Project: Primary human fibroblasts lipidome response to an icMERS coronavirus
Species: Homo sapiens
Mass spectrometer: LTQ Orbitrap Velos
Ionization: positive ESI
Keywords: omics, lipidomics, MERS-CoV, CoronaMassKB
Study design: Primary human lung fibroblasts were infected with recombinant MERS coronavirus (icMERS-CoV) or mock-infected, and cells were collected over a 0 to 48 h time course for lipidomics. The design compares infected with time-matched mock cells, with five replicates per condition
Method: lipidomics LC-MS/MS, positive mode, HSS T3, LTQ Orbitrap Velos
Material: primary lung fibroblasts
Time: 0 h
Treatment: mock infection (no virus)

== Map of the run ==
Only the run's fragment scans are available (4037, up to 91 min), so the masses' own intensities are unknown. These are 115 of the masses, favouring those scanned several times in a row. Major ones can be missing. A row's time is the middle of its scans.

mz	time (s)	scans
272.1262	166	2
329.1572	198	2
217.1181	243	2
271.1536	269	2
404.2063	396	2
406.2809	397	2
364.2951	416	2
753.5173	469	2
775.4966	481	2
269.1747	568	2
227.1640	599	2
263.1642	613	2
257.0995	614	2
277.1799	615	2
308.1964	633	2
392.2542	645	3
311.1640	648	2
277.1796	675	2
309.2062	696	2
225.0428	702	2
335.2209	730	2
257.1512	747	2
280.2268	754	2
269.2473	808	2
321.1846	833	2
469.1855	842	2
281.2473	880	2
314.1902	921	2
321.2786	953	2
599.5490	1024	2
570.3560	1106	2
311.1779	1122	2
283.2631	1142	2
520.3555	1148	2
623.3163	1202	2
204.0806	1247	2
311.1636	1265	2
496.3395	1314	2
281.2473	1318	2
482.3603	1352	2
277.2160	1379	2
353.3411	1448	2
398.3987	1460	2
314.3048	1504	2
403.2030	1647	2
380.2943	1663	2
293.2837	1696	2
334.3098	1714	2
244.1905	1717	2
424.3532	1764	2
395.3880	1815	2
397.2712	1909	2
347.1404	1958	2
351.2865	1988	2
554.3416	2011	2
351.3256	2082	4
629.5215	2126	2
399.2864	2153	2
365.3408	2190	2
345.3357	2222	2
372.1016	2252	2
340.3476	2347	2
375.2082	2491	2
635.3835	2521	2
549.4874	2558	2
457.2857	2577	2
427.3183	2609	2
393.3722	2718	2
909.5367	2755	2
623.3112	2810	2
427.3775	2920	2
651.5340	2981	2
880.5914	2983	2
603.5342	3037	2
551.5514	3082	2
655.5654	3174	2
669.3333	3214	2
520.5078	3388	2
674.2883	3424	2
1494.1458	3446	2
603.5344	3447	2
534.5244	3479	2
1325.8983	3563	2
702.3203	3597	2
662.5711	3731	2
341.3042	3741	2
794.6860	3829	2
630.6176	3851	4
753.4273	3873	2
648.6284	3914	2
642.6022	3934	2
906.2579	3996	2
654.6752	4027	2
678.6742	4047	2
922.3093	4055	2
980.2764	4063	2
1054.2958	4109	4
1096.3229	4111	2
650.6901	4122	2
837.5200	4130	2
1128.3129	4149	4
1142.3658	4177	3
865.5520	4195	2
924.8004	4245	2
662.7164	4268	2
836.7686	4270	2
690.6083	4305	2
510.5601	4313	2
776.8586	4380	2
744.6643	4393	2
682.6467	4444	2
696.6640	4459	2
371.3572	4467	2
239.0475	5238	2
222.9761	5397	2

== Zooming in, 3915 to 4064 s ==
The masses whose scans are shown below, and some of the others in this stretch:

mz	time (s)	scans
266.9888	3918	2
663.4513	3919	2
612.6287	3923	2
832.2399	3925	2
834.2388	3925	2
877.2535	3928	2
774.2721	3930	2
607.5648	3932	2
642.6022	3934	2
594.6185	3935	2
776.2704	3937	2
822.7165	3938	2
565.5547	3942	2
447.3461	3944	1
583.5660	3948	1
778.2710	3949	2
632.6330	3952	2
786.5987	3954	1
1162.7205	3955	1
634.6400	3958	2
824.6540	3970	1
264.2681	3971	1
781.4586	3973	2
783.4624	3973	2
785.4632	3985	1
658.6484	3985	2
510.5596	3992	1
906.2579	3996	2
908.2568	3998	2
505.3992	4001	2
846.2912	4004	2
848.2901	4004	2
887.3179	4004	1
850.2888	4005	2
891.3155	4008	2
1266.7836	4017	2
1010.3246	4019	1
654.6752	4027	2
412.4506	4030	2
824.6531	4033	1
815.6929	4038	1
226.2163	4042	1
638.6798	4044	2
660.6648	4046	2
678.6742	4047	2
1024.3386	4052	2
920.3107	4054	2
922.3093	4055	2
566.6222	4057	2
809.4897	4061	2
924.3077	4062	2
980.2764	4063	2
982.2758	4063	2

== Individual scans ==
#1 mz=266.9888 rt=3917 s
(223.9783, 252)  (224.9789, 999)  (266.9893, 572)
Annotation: Likely inorganic or metal-containing ion. Estimated probability 0.80.

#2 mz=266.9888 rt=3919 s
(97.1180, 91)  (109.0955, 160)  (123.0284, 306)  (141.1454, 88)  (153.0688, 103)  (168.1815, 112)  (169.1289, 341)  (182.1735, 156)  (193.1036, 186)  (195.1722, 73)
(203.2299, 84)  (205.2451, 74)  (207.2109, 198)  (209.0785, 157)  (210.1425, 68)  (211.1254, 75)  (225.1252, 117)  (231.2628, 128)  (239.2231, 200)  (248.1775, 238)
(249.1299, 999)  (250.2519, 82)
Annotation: Likely inorganic or metal-containing ion. This scan alone may not settle the call. Estimated probability 0.78.

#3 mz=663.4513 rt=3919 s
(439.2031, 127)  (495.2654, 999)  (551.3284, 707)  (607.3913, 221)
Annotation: [M+H]+ of C42H63O4P, probably Tris(2,4-di-tert-butylphenyl)phosphate, CC(C)(C)c1ccc(OP(=O)(Oc2ccc(C(C)(C)C)cc2C(C)(C)C)Oc2ccc(C(C)(C)C)cc2C(C)(C)C)c(C(C)(C)C)c1. Estimated probability 0.80. Likely class: Organic phosphoric acids and derivatives.
Peak assignments:
- 439.2031 C26H32O4P+
- 495.2654 C30H40O4P+
- 551.3284 C34H48O4P+
- 607.3913 C38H56O4P+
Chance of each structure for C42H63O4P [M+H]+:
- Tris(2,4-di-tert-butylphenyl)phosphate, CC(C)(C)c1ccc(OP(=O)(Oc2ccc(C(C)(C)C)cc2C(C)(C)C)Oc2ccc(C(C)(C)C)cc2C(C)(C)C)c(C(C)(C)C)c1: 0.80
- tris(3,5-ditert-butylphenyl) phosphate, CC(C)(C)c1cc(OP(=O)(Oc2cc(C(C)(C)C)cc(C(C)(C)C)c2)Oc2cc(C(C)(C)C)cc(C(C)(C)C)c2)cc(C(C)(C)C)c1: 0.04
- something else: 0.16

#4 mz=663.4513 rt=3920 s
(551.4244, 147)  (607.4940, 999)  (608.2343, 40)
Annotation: Ion formula C42H64O4P+; adduct and structure open. This scan alone may not settle the call. Much of the strong signal is not assigned to this ion.

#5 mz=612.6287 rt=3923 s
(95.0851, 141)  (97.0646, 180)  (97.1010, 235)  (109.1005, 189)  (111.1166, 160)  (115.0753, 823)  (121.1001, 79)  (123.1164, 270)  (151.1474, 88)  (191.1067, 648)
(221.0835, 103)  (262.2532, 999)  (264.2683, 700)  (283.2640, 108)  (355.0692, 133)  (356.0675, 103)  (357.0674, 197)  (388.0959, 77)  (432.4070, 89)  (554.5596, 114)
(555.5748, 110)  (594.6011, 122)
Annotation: Ranked ion formulas (unconfirmed): C39H82NO3+ 0.68. Assuming C39H82NO3+: assigned product ions: 283.2640 C18H35O2+, 264.2683 C18H34N+, 262.2532 C18H32N+, 151.1474 C11H19+, 123.1164 C9H15+, 121.1001 C9H13+, 115.0753 C6H11O2+, 111.1166 C8H15+, 109.1005 C8H13+, 97.1010 C7H13+, 97.0646 C6H9O+, 95.0851 C7H11+. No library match.

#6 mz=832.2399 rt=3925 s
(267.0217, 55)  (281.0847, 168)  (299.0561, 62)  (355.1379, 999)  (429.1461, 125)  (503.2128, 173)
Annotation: Likely siloxane background ion. This scan alone may not settle the call. Estimated probability 0.93.

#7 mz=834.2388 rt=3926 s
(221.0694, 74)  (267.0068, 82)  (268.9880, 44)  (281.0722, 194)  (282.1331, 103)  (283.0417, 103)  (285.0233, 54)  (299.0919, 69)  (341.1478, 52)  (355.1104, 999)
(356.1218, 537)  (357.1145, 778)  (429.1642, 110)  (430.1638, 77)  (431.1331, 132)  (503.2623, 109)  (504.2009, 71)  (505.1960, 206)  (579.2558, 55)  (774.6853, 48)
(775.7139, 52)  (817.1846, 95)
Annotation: Likely siloxane background ion. This scan alone may not settle the call. Estimated probability 0.93.

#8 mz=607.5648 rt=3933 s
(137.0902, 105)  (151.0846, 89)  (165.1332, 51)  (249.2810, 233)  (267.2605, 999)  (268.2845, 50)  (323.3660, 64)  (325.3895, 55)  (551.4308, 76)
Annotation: Ion formula C39H75O4+; adduct and structure open. This scan alone may not settle the call.

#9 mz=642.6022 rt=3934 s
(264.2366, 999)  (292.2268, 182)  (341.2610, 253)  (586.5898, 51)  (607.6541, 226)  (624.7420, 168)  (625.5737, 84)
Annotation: Tentative composition C39H80NO5+. Much of the strong signal is not assigned to this ion.

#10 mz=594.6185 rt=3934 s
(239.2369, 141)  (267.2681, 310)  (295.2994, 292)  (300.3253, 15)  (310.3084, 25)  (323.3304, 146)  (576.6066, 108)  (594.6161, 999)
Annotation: C39H80NO2+ fits the precursor's mass; [M+H]+ of C39H79NO2. Structure not assigned.
Peak assignments:
- 239.2369 C16H31O+
- 267.2681 C18H35O+
- 295.2994 C20H39O+
- 300.3253 C19H42NO+
- 323.3304 C22H43O+
- 576.6066 C39H78NO+
- 594.6161 C39H80NO2+ precursor

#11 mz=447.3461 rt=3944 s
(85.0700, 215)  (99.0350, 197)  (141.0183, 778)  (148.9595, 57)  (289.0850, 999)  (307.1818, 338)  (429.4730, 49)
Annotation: Tentative composition C28H47O4+. Much of the strong signal is not assigned to this ion.

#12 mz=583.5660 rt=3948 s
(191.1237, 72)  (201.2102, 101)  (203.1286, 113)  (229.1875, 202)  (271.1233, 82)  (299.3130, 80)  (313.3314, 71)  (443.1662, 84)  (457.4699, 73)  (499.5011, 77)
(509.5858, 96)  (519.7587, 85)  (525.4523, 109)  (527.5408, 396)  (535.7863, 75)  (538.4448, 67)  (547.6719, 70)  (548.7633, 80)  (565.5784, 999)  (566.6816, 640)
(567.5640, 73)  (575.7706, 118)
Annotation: Tentative composition C37H75O4+. This scan alone may not settle the call.

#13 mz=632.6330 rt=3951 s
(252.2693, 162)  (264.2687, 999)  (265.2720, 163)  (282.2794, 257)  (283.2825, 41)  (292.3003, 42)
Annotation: Cer 18:1;O2/24:0, C42H83NO3, [M+H-H2O]+; ceramide by its class-specific fragments.
Peak assignments:
- 252.2693 C17H34N+
- 264.2687 C18H34N+
- 282.2794 C18H36NO+
- 292.3003 C20H38N+

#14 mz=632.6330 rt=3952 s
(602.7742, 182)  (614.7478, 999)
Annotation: Ion formula C42H82NO2+; adduct and structure open. This scan alone may not settle the call. Much of the strong signal is not assigned to this ion.

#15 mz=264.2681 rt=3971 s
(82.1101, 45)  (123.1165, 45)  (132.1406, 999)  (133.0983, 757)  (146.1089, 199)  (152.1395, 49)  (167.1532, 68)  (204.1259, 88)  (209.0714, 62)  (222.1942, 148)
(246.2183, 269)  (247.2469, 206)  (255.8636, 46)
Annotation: Tentative composition C18H34N+. May be an in-source fragment.

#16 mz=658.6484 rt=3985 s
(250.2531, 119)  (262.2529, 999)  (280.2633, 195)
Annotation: Ion formula C44H84NO2+; adduct and structure open. Estimated probability 0.99. Likely class: Fatty Acyls.
Peak assignments:
- 250.2531 C17H32N+
- 262.2529 C18H32N+
- 280.2633 C18H34NO+

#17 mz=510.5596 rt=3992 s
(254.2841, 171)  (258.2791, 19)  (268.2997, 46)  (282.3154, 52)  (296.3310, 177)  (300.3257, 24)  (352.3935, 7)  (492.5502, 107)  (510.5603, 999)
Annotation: Ion C34H72NO+, likely [M+H]+ of C34H71NO; structure open. Estimated probability 0.96. Likely class: Organonitrogen compounds.
Peak assignments:
- 254.2841 C17H36N+
- 258.2791 C16H36NO+
- 268.2997 C18H38N+
- 282.3154 C19H40N+
- 296.3310 C20H42N+
- 300.3257 C19H42NO+
- 352.3935 C24H50N+
- 492.5502 C34H70N+
- 510.5603 C34H72NO+ precursor

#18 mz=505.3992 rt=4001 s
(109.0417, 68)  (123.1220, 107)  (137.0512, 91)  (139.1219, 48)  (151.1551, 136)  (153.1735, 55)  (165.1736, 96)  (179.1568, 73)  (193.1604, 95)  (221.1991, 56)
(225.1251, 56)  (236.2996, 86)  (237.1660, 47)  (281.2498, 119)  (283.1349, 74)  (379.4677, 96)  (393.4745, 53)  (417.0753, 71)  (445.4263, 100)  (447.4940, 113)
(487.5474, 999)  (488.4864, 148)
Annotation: Tentative composition C30H53N2O4+. This scan alone may not settle the call.

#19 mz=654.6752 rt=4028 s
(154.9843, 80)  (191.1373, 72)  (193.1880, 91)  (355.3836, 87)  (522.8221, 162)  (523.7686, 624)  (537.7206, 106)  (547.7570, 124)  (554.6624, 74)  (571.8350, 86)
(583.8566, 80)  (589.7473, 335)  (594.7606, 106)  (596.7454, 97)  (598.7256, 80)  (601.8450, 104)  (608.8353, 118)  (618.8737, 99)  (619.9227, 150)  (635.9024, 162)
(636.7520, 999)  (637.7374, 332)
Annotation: Likely inorganic or metal-containing ion. Estimated probability 0.65.

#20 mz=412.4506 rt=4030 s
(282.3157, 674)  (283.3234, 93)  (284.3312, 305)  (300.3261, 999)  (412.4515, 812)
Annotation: Ion C27H58NO+, likely [M]+ of C27H58NO; structure open. Estimated probability 0.92. Likely class: Organonitrogen compounds.
Peak assignments:
- 282.3157 C19H40N+
- 284.3312 C19H42N+
- 300.3261 C19H42NO+
- 412.4515 C27H58NO+ precursor

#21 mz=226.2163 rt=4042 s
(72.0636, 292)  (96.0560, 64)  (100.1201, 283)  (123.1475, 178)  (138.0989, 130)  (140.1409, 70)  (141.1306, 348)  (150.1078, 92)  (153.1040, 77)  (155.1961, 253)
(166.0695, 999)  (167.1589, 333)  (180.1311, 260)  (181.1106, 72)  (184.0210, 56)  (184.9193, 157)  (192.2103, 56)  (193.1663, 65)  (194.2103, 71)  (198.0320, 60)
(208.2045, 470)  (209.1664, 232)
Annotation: Tentative composition C14H28NO+. Much of the strong signal is not assigned to this ion.

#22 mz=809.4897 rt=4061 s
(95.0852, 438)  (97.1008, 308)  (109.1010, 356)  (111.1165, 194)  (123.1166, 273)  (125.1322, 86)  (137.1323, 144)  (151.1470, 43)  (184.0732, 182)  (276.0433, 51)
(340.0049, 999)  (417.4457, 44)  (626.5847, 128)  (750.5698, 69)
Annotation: By mass alone: 137.1323 C10H17+, 125.1322 C9H17+, 123.1166 C9H15+, 111.1165 C8H15+, 109.1010 C8H13+, 97.1008 C7H13+, 95.0852 C7H11+. No formula scored well. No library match.

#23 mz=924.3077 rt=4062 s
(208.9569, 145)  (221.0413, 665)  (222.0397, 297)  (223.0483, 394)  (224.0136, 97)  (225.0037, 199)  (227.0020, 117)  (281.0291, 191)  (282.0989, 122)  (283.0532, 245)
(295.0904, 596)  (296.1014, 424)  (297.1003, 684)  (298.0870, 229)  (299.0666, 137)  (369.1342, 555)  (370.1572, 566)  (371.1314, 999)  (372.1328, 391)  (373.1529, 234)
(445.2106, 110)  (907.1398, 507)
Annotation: Likely siloxane background ion. This scan alone may not settle the call. Estimated probability 0.93.

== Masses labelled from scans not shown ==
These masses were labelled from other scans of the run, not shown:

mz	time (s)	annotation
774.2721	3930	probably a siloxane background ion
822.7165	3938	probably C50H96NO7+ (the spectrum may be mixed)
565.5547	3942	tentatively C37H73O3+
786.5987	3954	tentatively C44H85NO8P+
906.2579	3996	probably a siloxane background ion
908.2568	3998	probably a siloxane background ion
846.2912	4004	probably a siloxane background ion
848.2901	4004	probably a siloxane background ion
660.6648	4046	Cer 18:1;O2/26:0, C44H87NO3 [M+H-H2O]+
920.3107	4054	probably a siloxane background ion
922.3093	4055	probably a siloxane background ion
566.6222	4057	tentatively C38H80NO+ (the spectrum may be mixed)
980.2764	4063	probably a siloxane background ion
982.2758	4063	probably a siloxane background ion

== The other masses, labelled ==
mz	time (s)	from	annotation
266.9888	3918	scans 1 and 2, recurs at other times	probably an inorganic or metal-containing ion (perhaps background, or a peak's tail)
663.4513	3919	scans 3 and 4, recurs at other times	likely Tris(2,4-di-tert-butylphenyl)phosphate, C42H63O4P [M+H]+, usually a lab contaminant (perhaps background, or a peak's tail)
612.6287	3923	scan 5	unassigned
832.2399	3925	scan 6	probably a siloxane background ion
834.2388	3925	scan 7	probably a siloxane background ion
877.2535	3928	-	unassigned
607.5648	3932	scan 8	probably C39H75O4+
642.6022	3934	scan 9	tentatively C39H80NO5+ (the spectrum may be mixed)
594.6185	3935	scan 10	probably C39H79NO2 [M+H]+
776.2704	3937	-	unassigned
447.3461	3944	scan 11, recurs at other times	tentatively C28H47O4+ (the spectrum may be mixed) (perhaps background, or a peak's tail)
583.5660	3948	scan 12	tentatively C37H75O4+
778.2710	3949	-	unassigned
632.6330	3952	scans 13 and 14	Cer 18:1;O2/24:0, C42H83NO3 [M+H-H2O]+
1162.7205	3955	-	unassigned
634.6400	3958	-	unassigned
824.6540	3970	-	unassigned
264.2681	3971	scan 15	tentatively C18H34N+
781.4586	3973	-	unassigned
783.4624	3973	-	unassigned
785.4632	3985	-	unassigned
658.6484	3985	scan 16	C44H84NO2+
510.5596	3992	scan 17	probably C34H71NO [M+H]+
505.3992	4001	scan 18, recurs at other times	tentatively C30H53N2O4+ (perhaps background, or a peak's tail)
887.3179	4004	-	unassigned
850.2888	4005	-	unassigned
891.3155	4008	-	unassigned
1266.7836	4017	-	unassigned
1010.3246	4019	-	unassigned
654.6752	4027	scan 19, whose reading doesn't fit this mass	unassigned
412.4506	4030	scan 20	probably C27H58NO [M]+
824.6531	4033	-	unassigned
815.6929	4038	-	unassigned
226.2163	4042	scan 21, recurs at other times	tentatively C14H28NO+ (the spectrum may be mixed) (perhaps background, or a peak's tail)
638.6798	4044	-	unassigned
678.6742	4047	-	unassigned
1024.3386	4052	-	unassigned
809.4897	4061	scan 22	unassigned
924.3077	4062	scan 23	probably a siloxane background ion